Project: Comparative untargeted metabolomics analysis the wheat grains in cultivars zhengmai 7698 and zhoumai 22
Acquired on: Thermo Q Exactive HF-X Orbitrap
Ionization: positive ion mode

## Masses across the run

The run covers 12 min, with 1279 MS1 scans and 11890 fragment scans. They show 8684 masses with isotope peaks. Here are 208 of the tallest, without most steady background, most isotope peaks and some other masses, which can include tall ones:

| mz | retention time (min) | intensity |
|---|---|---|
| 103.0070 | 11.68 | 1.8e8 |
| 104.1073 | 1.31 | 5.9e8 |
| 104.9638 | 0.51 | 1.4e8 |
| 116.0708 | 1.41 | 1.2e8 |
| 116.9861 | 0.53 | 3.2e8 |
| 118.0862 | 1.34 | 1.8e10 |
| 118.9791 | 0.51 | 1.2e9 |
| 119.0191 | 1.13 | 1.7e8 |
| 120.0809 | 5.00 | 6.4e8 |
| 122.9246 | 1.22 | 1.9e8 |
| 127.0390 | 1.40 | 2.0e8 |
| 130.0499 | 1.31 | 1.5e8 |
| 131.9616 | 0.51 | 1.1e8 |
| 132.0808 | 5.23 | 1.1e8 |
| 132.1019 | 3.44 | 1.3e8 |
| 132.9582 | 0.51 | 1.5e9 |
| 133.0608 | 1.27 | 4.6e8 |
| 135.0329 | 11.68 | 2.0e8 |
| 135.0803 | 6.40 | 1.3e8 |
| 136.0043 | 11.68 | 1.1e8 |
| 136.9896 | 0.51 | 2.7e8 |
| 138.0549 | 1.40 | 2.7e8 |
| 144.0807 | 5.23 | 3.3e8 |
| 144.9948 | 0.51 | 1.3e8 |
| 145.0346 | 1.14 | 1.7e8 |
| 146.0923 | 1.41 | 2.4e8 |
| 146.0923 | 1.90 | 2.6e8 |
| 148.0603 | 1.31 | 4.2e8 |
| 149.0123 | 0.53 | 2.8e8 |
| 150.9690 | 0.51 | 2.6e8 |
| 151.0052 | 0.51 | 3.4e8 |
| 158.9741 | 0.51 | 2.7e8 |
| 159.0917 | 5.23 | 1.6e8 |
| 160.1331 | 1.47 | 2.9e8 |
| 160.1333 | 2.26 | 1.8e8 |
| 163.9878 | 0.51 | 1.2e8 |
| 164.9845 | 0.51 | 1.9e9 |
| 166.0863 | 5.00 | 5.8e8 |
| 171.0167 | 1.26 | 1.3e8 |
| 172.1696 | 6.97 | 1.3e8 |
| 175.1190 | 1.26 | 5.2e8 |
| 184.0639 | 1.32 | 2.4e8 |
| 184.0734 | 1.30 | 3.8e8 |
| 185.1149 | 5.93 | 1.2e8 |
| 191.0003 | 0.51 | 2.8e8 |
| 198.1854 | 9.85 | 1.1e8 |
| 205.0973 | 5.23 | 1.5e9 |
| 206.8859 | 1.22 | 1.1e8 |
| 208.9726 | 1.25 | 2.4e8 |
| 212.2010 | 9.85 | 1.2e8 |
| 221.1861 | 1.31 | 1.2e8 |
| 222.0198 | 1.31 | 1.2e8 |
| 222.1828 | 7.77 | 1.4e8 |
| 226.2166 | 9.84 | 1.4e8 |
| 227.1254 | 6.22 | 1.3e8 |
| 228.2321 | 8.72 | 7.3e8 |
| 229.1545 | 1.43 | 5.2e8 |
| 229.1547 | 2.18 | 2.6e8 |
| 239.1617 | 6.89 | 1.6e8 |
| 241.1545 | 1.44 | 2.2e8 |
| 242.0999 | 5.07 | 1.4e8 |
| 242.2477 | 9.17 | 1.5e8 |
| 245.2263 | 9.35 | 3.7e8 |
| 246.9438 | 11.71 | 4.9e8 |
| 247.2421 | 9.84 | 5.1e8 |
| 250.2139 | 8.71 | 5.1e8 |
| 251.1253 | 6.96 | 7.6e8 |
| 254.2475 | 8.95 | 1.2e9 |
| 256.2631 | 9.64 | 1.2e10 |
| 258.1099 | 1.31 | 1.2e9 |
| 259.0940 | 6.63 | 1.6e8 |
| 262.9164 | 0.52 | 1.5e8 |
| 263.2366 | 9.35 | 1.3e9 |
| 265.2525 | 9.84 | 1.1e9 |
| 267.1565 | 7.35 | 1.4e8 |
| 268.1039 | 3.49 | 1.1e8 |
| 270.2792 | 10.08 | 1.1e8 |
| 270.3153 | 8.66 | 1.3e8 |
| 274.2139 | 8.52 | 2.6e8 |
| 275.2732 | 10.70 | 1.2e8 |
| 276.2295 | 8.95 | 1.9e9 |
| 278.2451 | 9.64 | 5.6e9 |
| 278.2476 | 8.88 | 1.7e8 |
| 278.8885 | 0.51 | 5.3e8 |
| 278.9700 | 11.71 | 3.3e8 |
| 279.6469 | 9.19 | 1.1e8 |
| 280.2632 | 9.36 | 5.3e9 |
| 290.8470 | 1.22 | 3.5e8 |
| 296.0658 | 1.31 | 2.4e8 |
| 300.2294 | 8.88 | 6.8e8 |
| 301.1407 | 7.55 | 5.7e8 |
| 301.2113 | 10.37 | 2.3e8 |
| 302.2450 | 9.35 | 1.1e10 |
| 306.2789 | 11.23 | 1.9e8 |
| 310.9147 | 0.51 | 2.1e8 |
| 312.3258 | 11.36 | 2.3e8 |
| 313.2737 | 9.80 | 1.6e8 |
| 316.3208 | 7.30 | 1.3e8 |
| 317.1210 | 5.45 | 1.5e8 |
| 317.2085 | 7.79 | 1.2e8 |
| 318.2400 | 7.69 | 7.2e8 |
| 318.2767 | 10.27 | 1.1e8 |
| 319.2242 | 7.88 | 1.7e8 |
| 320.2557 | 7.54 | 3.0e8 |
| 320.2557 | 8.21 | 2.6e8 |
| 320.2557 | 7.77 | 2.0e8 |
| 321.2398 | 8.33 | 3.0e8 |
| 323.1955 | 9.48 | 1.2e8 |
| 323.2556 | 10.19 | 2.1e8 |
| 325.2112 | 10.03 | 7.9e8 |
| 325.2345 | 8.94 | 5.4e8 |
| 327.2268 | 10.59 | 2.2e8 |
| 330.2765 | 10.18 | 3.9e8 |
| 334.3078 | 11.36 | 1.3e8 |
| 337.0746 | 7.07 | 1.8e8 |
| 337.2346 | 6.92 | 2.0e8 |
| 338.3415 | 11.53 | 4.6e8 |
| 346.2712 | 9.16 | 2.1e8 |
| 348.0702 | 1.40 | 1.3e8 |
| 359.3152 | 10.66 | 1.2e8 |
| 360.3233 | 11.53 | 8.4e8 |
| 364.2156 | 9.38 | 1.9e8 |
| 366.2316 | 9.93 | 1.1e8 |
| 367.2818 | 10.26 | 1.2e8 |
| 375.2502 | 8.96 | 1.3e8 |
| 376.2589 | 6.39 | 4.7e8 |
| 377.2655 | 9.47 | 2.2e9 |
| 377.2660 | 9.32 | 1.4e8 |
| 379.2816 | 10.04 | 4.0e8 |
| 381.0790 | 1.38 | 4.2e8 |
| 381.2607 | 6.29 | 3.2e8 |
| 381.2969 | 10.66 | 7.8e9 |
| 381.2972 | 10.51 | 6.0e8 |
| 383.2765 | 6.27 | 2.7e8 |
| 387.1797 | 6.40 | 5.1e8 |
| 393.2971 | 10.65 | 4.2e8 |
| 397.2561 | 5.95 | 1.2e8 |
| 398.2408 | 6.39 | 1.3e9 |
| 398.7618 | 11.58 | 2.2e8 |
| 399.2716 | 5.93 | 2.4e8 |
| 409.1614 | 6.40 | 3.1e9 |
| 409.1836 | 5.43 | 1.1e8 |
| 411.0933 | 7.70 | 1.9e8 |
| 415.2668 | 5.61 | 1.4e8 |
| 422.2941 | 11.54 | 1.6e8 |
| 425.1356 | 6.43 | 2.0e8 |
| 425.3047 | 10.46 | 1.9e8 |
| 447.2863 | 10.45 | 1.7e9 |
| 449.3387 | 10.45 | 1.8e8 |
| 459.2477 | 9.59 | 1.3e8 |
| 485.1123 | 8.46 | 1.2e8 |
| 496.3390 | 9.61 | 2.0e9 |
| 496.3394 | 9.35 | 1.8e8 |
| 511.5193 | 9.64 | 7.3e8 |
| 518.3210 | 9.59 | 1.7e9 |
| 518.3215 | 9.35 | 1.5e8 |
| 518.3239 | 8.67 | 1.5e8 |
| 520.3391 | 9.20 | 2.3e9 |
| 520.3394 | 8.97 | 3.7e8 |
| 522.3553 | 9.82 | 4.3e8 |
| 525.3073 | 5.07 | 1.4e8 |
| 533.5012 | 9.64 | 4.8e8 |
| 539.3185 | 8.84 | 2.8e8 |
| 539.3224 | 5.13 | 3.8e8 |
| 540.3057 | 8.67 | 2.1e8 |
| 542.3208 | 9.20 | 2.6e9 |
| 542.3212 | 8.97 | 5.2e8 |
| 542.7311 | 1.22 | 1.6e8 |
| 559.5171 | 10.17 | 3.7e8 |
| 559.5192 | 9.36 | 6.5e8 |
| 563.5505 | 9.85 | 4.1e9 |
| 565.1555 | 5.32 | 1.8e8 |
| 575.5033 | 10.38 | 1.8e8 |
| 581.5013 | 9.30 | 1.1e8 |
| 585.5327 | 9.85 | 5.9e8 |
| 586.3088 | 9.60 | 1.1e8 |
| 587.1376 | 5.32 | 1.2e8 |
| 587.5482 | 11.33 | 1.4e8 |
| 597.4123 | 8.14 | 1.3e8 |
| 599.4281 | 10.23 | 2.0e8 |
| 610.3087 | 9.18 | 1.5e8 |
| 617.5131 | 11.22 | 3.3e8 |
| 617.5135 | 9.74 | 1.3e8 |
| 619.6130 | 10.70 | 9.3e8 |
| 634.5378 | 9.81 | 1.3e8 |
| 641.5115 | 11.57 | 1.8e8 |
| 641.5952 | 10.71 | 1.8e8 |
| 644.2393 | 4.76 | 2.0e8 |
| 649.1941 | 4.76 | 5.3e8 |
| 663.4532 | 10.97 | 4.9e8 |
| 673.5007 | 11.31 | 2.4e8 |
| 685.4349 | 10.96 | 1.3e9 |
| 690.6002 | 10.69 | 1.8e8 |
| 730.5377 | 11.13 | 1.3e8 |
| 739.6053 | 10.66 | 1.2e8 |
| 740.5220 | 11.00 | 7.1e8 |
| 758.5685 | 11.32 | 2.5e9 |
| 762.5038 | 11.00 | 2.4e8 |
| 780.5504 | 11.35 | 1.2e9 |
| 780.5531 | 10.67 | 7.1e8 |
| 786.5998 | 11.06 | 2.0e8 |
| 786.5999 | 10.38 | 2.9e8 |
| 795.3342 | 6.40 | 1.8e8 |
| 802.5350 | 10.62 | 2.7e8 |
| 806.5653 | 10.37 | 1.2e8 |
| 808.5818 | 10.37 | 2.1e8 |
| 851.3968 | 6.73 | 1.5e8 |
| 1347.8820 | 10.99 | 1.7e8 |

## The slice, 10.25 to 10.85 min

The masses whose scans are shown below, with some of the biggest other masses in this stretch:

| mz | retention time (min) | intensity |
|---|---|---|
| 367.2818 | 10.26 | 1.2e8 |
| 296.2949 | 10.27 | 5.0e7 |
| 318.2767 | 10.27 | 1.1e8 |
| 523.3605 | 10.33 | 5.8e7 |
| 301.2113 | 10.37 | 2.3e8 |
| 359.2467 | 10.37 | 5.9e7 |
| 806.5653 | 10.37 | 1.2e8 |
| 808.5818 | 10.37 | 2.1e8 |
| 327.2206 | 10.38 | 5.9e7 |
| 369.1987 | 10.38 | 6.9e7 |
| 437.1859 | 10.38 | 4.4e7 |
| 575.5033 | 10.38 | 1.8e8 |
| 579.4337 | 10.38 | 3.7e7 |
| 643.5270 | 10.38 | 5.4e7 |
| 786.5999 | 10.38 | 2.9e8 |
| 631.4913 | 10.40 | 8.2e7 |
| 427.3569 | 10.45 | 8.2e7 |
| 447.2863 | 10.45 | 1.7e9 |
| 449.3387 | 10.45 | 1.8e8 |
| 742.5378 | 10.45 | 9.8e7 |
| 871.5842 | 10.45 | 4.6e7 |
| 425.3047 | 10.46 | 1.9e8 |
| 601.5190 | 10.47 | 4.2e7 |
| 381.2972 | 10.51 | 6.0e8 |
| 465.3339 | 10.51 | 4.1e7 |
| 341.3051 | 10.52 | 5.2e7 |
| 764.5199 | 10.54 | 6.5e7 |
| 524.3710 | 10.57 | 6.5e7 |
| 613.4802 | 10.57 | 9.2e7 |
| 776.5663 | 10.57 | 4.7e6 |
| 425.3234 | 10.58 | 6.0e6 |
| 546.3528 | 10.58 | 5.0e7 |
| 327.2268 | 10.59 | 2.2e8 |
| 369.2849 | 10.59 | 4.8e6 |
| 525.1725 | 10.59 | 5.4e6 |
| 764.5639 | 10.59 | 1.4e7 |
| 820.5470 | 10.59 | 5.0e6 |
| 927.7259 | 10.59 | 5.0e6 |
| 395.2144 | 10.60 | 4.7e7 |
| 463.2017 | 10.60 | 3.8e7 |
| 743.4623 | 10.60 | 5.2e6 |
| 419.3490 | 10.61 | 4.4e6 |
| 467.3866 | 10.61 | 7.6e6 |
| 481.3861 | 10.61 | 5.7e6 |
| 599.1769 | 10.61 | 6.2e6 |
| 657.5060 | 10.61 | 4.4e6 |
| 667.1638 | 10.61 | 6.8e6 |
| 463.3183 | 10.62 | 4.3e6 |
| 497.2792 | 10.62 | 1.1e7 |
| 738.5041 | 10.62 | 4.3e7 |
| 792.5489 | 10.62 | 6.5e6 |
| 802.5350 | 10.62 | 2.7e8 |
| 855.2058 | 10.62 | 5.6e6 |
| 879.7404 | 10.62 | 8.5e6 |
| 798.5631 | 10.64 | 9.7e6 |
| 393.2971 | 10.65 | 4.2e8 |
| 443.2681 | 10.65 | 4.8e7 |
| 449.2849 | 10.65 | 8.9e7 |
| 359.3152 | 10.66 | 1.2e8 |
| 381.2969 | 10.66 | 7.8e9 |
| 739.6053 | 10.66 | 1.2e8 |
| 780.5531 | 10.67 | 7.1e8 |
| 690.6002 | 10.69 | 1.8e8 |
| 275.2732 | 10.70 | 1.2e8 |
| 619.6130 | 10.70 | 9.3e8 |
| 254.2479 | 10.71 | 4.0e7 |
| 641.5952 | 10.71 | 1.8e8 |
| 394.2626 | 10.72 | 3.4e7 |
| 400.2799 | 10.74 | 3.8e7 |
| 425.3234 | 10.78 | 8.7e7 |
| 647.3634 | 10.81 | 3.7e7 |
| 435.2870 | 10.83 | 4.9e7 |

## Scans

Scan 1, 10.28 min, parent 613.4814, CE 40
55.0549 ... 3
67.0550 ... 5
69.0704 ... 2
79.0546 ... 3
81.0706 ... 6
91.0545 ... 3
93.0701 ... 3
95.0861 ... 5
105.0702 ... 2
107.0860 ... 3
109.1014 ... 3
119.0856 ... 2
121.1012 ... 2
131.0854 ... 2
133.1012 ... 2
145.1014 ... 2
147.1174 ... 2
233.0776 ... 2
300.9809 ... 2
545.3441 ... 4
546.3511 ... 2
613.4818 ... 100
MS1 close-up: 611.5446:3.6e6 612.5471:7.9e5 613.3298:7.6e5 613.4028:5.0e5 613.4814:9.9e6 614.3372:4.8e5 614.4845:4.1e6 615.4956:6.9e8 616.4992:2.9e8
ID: Likely formula C39H64O5 ([M+H]+, ion C39H65O5+). Estimated probability 0.91. Likely class: Glycerolipids. This scan alone may not settle the call.
Peak formulas, by exact mass:
613.4818: C39H65O5+ (precursor)
147.1174: C11H15+
145.1014: C11H13+
133.1012: C10H13+
131.0854: C10H11+
121.1012: C9H13+
119.0856: C9H11+
109.1014: C8H13+
107.0860: C8H11+
105.0702: C8H9+
95.0861: C7H11+
93.0701: C7H9+
91.0545: C7H7+
81.0706: C6H9+
79.0546: C6H7+
69.0704: C5H9+
67.0550: C5H7+
55.0549: C4H7+

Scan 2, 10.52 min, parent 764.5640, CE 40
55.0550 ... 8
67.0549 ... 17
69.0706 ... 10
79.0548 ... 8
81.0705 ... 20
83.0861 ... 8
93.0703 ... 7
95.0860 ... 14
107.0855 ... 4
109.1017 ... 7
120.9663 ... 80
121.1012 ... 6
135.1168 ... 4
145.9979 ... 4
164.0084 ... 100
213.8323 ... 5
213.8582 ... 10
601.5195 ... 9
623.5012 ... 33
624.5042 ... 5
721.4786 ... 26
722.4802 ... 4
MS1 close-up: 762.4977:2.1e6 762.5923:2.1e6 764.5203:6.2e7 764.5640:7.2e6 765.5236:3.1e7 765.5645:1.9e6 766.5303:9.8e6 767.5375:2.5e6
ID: Low-mass fragments fit 121.1012 C9H13+, 109.1017 C8H13+, 95.0860 C7H11+, 93.0703 C7H9+, 83.0861 C6H11+, 81.0705 C6H9+, 79.0548 C6H7+, 69.0706 C5H9+, 67.0549 C5H7+, 55.0550 C4H7+. The spectrum may be mixed.

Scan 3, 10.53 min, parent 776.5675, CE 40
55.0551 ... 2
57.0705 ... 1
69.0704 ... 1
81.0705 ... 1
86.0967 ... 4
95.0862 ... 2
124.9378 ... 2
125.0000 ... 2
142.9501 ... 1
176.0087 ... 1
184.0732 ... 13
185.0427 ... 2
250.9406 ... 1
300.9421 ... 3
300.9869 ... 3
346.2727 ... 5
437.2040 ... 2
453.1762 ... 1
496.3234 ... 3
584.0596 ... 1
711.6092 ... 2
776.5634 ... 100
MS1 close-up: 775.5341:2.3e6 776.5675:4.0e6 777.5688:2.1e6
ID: Low-mass fragments fit 95.0862 C7H11+, 86.0967 C5H12N+, 81.0705 C6H9+, 69.0704 C5H9+, 57.0705 C4H9+, 55.0551 C4H7+.

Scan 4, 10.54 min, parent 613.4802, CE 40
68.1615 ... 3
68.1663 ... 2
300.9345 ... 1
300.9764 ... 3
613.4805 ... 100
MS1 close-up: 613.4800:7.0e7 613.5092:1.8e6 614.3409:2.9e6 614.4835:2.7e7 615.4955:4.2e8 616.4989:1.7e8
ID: Tentative composition C37H66NaO5+. Another ion of the same compound would help confirm this.

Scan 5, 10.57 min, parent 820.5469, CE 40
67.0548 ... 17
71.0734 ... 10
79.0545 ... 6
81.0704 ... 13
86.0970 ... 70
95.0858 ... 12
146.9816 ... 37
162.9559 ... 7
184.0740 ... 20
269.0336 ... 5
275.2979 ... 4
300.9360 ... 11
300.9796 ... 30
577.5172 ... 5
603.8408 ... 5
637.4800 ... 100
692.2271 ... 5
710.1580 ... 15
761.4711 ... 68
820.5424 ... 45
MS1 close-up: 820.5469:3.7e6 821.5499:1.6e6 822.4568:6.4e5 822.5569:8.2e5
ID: Tentative composition C44H80NNaO9P+. Estimated probability 0.66.
Peak formulas, by exact mass:
820.5424: C44H80NNaO9P+ (precursor)
577.5172: C35H70NaO4+
146.9816: C2H5NaO4P+
95.0858: C7H11+
86.0970: C5H12N+
81.0704: C6H9+
79.0545: C6H7+
67.0548: C5H7+

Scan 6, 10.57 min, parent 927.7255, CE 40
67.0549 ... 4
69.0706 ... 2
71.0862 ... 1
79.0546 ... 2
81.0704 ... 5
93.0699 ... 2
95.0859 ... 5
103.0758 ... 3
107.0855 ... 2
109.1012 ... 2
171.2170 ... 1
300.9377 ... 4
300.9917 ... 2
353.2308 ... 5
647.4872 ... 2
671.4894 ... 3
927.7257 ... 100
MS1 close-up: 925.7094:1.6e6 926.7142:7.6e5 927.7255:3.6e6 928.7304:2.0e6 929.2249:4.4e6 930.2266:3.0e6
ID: Likely formula C55H100O9 ([M+Na]+, ion C55H100NaO9+). Estimated probability 0.85.
Peak formulas, by exact mass:
927.7257: C55H100NaO9+ (precursor)
671.4894: C39H68NaO7+
353.2308: C18H34NaO5+
109.1012: C8H13+
107.0855: C8H11+
103.0758: C5H11O2+
95.0859: C7H11+
93.0699: C7H9+
81.0704: C6H9+
79.0546: C6H7+
71.0862: C5H11+
69.0706: C5H9+
67.0549: C5H7+

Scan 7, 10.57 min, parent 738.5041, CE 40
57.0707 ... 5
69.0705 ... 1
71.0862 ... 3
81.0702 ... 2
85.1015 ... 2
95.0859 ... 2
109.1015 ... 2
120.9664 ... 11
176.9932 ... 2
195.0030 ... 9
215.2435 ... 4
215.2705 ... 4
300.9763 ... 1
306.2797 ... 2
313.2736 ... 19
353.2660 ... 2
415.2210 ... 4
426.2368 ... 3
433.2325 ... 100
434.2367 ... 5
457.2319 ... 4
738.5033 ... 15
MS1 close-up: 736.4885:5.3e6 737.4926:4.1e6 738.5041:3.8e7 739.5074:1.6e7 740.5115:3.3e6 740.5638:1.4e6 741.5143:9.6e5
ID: [M+Na]+ of C39H74NO8P; probably LNAPE 16:0/N-18:2, CCCCCC=CCC=CCCCCCCCC(=O)NCCOP(=O)(O)OCC(O)COC(=O)CCCCCCCCCCCCCCC or a near isomer. Estimated probability 0.76. Likely class: Glycerophospholipids.
Peak formulas, by exact mass:
738.5033: C39H74NNaO8P+ (precursor)
457.2319: C21H39NaO7P+
433.2325: C19H39NaO7P+
313.2736: C19H37O3+
195.0030: C3H9NaO6P+
57.0707: C4H9+

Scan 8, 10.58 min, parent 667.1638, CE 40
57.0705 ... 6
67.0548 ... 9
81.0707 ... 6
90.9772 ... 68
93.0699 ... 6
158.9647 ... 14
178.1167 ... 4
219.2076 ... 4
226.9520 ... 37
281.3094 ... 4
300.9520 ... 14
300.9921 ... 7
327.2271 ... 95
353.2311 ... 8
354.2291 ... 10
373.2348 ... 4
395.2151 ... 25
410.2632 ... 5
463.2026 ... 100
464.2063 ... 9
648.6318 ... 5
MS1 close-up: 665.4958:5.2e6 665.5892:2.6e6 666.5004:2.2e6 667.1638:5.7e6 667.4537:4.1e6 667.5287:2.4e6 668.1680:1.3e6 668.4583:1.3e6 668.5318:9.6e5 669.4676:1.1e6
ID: Low-mass fragments fit 93.0699 C7H9+, 81.0707 C6H9+, 67.0548 C5H7+, 57.0705 C4H9+. The spectrum may be mixed.

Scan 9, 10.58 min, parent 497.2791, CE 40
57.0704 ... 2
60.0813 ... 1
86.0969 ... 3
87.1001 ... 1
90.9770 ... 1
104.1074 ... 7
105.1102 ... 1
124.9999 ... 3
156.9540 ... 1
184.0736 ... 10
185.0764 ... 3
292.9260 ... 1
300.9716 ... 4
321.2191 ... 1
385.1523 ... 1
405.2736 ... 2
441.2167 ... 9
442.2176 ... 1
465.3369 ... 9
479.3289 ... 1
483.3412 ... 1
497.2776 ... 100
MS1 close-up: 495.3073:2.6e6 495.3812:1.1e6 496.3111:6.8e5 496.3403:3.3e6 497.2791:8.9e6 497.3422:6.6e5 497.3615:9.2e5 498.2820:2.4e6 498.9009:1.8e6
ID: Mass differences fit C4H8 to 441.2167. Low-mass fragments fit 104.1074 C5H14NO+, 86.0969 C5H12N+, 60.0813 C3H10N+, 57.0704 C4H9+. Often a marker: 104.1074 (choline); isomers are possible.

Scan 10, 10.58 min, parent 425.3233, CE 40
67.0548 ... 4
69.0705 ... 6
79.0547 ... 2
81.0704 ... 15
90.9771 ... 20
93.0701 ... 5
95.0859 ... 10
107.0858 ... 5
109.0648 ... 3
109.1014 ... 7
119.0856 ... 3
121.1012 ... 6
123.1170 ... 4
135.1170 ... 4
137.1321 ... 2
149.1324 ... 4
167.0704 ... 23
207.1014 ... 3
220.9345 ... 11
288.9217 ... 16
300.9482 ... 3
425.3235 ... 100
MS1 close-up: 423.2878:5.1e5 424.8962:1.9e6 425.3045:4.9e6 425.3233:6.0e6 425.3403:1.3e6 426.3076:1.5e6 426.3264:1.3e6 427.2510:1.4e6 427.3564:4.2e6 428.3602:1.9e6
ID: Low-mass fragments fit 149.1324 C11H17+, 137.1321 C10H17+, 135.1170 C10H15+, 123.1170 C9H15+, 121.1012 C9H13+, 119.0856 C9H11+, 109.1014 C8H13+, 107.0858 C8H11+, 95.0859 C7H11+, 93.0701 C7H9+, 81.0704 C6H9+, 79.0547 C6H7+, 69.0705 C5H9+, 67.0548 C5H7+. The spectrum may be mixed.

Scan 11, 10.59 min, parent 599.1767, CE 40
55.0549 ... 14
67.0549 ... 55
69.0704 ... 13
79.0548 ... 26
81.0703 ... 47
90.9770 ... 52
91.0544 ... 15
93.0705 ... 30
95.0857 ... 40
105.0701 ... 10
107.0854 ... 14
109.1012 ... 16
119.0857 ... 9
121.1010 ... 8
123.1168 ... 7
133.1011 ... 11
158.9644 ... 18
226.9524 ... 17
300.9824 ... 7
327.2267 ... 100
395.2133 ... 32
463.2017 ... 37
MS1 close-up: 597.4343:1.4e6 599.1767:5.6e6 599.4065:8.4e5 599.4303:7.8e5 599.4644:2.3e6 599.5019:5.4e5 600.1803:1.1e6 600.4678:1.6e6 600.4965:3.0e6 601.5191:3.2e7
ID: Low-mass fragments fit 133.1011 C10H13+, 123.1168 C9H15+, 121.1010 C9H13+, 119.0857 C9H11+, 109.1012 C8H13+, 107.0854 C8H11+, 105.0701 C8H9+, 95.0857 C7H11+, 93.0705 C7H9+, 91.0544 C7H7+, 81.0703 C6H9+, 79.0548 C6H7+, 69.0704 C5H9+, 67.0549 C5H7+, 55.0549 C4H7+. Often a marker: 91.0544 (benzyl or tropylium); isomers are possible.

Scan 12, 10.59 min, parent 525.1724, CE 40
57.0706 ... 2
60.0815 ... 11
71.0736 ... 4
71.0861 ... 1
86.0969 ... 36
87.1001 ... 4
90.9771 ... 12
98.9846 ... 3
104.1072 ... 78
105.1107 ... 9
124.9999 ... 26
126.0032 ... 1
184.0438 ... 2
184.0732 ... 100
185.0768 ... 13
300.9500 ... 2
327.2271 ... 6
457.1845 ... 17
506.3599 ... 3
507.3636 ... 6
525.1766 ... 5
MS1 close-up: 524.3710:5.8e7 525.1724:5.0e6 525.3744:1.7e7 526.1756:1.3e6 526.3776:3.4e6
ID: Low-mass fragments fit 104.1072 C5H14NO+, 86.0969 C5H12N+, 60.0815 C3H10N+. Often a marker: 104.1072 (choline); isomers are possible. The spectrum may be mixed.

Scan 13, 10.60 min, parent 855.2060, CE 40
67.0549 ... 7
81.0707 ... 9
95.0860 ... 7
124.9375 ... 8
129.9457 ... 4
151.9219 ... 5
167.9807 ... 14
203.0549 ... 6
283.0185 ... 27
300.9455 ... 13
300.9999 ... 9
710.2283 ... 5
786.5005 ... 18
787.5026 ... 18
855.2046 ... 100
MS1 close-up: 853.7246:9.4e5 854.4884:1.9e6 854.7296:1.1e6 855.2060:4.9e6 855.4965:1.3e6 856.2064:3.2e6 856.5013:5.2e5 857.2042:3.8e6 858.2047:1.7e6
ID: Low-mass fragments fit 95.0860 C7H11+, 81.0707 C6H9+, 67.0549 C5H7+.

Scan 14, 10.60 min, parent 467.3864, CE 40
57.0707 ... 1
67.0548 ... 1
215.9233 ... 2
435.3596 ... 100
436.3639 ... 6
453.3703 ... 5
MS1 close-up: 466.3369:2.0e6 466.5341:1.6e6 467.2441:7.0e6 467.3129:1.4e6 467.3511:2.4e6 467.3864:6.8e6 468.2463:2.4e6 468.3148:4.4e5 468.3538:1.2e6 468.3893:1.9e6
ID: Ranked ion formulas (unconfirmed): C27H51N2O4+, score 0.24. The spectrum may be mixed.

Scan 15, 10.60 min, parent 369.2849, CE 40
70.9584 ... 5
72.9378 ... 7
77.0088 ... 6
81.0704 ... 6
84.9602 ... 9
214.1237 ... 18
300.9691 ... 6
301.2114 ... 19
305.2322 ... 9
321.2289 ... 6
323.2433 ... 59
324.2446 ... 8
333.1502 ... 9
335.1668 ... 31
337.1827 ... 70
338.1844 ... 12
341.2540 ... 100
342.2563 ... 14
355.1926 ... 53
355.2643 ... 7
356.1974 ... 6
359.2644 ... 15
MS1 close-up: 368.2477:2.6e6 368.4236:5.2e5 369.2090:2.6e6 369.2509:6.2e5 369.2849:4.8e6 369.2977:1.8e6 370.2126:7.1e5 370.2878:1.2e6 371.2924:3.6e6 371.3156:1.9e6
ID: Mass differences fit C2H4 to 341.2540, C2H6O to 323.2433. Low-mass fragments fit 81.0704 C6H9+. The spectrum may be mixed.

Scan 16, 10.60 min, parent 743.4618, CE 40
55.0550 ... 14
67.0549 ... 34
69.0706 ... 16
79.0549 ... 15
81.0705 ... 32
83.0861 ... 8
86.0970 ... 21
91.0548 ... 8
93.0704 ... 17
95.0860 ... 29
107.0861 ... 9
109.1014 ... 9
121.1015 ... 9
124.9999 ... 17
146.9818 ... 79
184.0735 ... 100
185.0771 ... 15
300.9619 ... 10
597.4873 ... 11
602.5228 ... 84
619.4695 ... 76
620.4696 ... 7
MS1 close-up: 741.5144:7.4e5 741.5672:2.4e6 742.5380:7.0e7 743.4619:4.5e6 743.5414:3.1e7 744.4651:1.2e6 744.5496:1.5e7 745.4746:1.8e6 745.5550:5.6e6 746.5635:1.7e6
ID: Low-mass fragments fit 121.1015 C9H13+, 109.1014 C8H13+, 107.0861 C8H11+, 95.0860 C7H11+, 93.0704 C7H9+, 91.0548 C7H7+, 86.0970 C5H12N+, 83.0861 C6H11+, 81.0705 C6H9+, 79.0549 C6H7+, 69.0706 C5H9+, 67.0549 C5H7+, 55.0550 C4H7+. The spectrum may be mixed.

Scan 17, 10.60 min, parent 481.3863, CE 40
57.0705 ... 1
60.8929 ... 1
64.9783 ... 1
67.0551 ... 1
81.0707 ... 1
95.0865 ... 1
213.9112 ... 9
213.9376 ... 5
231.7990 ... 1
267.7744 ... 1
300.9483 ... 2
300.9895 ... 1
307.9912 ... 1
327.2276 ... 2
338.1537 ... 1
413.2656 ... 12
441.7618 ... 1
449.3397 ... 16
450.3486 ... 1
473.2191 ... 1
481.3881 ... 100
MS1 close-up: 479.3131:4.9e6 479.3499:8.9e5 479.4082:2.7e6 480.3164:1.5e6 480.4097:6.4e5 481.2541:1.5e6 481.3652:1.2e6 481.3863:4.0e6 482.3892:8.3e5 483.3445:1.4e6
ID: Low-mass fragments fit 95.0865 C7H11+, 81.0707 C6H9+, 67.0551 C5H7+, 57.0705 C4H9+.

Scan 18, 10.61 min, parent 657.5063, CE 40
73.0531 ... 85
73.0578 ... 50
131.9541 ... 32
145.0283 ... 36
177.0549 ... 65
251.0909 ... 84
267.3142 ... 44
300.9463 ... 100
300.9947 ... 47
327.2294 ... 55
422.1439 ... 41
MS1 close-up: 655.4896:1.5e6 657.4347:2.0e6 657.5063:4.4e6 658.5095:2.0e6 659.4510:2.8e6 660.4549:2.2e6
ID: The ion is C39H70NaO6+. This scan alone may not settle the call.

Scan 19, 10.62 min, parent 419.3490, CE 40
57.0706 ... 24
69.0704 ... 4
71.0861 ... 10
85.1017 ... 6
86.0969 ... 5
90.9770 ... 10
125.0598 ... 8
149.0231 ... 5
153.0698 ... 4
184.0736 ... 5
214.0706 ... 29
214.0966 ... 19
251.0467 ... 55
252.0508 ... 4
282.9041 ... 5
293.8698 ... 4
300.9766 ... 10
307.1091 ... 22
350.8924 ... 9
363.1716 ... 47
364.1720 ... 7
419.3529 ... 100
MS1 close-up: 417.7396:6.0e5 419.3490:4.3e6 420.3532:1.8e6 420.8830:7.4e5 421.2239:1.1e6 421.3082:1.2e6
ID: Low-mass fragments fit 86.0969 C5H12N+, 85.1017 C6H13+, 71.0861 C5H11+, 69.0704 C5H9+, 57.0706 C4H9+.

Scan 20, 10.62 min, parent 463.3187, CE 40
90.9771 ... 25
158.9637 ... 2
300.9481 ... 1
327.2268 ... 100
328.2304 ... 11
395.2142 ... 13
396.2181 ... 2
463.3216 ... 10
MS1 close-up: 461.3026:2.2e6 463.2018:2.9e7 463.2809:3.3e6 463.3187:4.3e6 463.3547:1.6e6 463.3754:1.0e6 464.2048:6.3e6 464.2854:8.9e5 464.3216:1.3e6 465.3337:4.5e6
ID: The ion is C29H44NaO3+. Another ion of the same compound would help confirm this. The spectrum may be mixed.

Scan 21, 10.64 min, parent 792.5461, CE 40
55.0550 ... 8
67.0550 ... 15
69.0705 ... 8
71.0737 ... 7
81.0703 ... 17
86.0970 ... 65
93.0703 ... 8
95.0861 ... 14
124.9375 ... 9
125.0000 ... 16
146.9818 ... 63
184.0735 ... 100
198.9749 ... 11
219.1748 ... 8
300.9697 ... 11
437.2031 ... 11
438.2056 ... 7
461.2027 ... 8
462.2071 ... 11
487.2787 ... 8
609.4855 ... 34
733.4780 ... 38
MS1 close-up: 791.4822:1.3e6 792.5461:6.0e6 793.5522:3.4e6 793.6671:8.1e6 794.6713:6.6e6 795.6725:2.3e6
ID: Low-mass fragments fit 95.0861 C7H11+, 93.0703 C7H9+, 86.0970 C5H12N+, 81.0703 C6H9+, 69.0705 C5H9+, 67.0550 C5H7+, 55.0550 C4H7+.

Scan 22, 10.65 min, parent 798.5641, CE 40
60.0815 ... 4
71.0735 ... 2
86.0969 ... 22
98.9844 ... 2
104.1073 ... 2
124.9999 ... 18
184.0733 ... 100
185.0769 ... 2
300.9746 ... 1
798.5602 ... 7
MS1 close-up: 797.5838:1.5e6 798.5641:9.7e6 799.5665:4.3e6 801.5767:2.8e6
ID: Lipid PC 36:4;O (C44H80NO9P, [M+H]+); chains and positions are not fixed. Estimated probability 0.96.
Peak formulas, by exact mass:
798.5602: C44H81NO9P+ (precursor)
184.0733: C5H15NO4P+
124.9999: C2H6O4P+
86.0969: C5H12N+

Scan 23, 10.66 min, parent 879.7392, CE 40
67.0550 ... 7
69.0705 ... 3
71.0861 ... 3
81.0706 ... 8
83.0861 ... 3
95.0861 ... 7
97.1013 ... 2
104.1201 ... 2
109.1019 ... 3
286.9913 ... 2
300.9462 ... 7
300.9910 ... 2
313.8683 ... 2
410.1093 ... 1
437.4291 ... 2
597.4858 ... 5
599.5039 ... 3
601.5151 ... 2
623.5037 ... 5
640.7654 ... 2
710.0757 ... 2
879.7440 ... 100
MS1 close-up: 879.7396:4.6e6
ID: Likely formula C55H100O6 ([M+Na]+, ion C55H100NaO6+). Estimated probability 0.86. Likely class: Glycerolipids. This scan alone may not settle the call.
Peak formulas, by exact mass:
879.7440: C55H100NaO6+ (precursor)
623.5037: C39H68NaO4+
597.4858: C37H66NaO4+
109.1019: C8H13+
97.1013: C7H13+
95.0861: C7H11+
83.0861: C6H11+
81.0706: C6H9+
71.0861: C5H11+
69.0705: C5H9+
67.0550: C5H7+

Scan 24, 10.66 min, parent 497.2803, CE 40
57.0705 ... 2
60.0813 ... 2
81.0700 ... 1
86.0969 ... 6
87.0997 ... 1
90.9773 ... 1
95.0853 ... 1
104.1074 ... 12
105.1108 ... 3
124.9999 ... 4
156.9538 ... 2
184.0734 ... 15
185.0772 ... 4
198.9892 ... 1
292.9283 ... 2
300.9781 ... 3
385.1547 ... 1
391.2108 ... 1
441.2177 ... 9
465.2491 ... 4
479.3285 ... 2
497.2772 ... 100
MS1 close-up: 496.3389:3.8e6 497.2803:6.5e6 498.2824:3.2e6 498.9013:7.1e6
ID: Mass differences fit C4H8 to 441.2177. Low-mass fragments fit 104.1074 C5H14NO+, 86.0969 C5H12N+, 60.0813 C3H10N+, 57.0705 C4H9+. Often a marker: 104.1074 (choline); isomers are possible.

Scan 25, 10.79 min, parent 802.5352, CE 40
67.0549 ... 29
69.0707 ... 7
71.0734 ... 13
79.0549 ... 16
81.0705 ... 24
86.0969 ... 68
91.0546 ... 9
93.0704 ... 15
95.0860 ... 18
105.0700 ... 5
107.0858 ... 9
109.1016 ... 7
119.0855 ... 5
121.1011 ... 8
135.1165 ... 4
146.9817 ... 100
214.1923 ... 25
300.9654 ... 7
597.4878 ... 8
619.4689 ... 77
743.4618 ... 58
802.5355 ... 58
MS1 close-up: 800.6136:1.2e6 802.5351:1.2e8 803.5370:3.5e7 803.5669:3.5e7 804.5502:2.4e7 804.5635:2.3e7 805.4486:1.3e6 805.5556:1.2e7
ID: The ion is C44H78NNaO8P+. Estimated probability 0.94. Likely class: Glycerophospholipids.
Peak formulas, by exact mass:
802.5355: C44H78NNaO8P+ (precursor)
743.4618: C41H69NaO8P+ loss of C3H9N
146.9817: C2H5NaO4P+
135.1165: C10H15+
121.1011: C9H13+
119.0855: C9H11+
109.1016: C8H13+
107.0858: C8H11+
105.0700: C8H9+
95.0860: C7H11+
93.0704: C7H9+
91.0546: C7H7+
86.0969: C5H12N+
81.0705: C6H9+
79.0549: C6H7+
69.0707: C5H9+
67.0549: C5H7+

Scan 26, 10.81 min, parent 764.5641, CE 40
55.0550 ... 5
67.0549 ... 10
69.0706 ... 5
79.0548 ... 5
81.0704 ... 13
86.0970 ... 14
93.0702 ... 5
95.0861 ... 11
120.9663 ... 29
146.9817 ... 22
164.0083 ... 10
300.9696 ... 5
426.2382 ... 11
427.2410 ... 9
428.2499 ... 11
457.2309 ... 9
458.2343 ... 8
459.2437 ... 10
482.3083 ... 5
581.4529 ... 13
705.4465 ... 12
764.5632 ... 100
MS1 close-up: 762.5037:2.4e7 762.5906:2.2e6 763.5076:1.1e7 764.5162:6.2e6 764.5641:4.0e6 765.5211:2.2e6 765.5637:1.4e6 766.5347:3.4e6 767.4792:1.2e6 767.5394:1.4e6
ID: Low-mass fragments fit 95.0861 C7H11+, 93.0702 C7H9+, 86.0970 C5H12N+, 81.0704 C6H9+, 79.0548 C6H7+, 69.0706 C5H9+, 67.0549 C5H7+, 55.0550 C4H7+. The spectrum may be mixed.

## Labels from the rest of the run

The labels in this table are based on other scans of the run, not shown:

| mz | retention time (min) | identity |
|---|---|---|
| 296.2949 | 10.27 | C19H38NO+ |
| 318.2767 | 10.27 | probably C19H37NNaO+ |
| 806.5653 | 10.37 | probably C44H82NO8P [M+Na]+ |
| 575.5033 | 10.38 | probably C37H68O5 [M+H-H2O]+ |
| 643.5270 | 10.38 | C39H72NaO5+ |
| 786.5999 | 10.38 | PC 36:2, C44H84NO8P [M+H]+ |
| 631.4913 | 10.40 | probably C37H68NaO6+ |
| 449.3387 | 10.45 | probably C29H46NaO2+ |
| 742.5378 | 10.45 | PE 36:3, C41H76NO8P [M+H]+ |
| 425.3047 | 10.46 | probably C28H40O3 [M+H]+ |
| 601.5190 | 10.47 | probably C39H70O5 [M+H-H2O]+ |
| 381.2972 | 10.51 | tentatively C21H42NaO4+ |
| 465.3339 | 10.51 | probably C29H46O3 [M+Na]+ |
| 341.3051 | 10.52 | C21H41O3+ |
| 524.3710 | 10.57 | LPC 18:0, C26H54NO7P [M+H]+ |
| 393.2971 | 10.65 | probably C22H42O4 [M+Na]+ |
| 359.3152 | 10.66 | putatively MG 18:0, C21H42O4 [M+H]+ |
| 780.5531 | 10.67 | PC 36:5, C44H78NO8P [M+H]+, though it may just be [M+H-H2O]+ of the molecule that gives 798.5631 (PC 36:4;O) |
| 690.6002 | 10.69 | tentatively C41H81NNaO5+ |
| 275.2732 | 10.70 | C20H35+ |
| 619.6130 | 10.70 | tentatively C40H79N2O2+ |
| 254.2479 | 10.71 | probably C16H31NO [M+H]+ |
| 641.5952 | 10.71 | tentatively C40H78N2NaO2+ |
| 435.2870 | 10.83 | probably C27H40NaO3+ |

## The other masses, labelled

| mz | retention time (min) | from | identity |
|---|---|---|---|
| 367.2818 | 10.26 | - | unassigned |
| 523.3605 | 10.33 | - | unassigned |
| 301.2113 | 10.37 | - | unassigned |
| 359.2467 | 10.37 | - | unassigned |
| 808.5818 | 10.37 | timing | probably [M+Na]+ of the molecule that gives 786.5999 (PC 36:2) |
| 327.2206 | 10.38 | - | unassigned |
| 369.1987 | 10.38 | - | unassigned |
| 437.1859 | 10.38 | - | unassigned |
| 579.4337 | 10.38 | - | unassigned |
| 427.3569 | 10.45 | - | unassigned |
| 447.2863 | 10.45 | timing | probably [M+Na]+ of the molecule that gives 425.3047 (C28H40O3) |
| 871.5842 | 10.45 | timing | probably [2M+Na]+ of the molecule that gives 425.3047 (C28H40O3) |
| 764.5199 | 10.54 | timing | probably [M+Na]+ of the molecule that gives 742.5378 (PE 36:3) |
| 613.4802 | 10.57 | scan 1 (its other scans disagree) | probably C39H64O5 [M+H]+ |
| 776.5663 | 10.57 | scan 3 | unassigned |
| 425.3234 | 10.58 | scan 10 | unassigned |
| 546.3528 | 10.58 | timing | probably [M+Na]+ of the molecule that gives 524.3710 (LPC 18:0) |
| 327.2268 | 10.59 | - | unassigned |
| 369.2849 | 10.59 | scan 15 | unassigned |
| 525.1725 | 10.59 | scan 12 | unassigned |
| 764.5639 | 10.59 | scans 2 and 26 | unassigned |
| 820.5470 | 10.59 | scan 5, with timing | probably [M+Na]+ of the molecule that gives 798.5631 (PC 36:4;O) |
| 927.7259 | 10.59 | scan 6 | probably C55H100O9 [M+Na]+ |
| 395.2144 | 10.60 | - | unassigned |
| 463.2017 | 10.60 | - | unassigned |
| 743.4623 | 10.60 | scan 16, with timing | probably an in-source fragment of the molecule that gives 802.5350 (C44H78NNaO8P+) |
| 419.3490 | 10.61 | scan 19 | unassigned |
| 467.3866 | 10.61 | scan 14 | unassigned |
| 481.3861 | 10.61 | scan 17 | unassigned |
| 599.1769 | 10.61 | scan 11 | unassigned |
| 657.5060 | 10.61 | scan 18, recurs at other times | probably C39H70NaO6+ (perhaps background, or a peak's tail) |
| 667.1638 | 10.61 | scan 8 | unassigned |
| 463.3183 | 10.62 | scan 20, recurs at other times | probably C29H44NaO3+ (the spectrum may be mixed) (perhaps background, or a peak's tail) |
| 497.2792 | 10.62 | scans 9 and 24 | unassigned |
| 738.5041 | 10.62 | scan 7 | likely LNAPE 16:0/N-18:2 or an isomer, C39H74NO8P [M+Na]+ |
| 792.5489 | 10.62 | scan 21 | unassigned |
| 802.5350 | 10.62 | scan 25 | C44H78NNaO8P+ |
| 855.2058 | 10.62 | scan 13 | unassigned |
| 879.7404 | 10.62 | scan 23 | probably C55H100O6 [M+Na]+ |
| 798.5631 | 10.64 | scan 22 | PC 36:4;O, C44H80NO9P [M+H]+ |
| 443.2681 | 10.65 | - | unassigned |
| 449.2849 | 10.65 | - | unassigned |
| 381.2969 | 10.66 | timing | probably [M+Na]+ of the molecule that gives 359.3152 (putatively MG 18:0) |
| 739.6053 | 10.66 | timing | probably [2M+Na]+ of the molecule that gives 359.3152 (putatively MG 18:0) |
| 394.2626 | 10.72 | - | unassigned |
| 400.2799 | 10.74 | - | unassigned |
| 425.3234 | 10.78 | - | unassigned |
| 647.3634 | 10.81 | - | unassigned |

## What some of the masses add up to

- At 10.38 min, 2 masses probably come from one molecule, PC 36:2 (C44H84NO8P): 786.5999 [M+H]+ and 808.5818 [M+Na]+.
- At 10.45 min, 2 masses probably come from one molecule, PE 36:3 (C41H76NO8P): 742.5378 [M+H]+ and 764.5199 [M+Na]+.
- At 10.46 min, 3 masses probably come from one molecule, C28H40O3: 425.3047 [M+H]+, 447.2863 [M+Na]+ and 871.5842 [2M+Na]+.
- At 10.57 min, 2 masses probably come from one molecule, LPC 18:0 (C26H54NO7P): 524.3710 [M+H]+ and 546.3528 [M+Na]+.
- At 10.64 min, 2 masses probably come from one molecule, PC 36:4;O (C44H80NO9P): 798.5631 [M+H]+ and 820.5470 [M+Na]+.
- At 10.66 min, 3 masses probably come from one molecule, putatively MG 18:0 (C21H42O4): 359.3152 [M+H]+, 381.2969 [M+Na]+ and 739.6053 [2M+Na]+.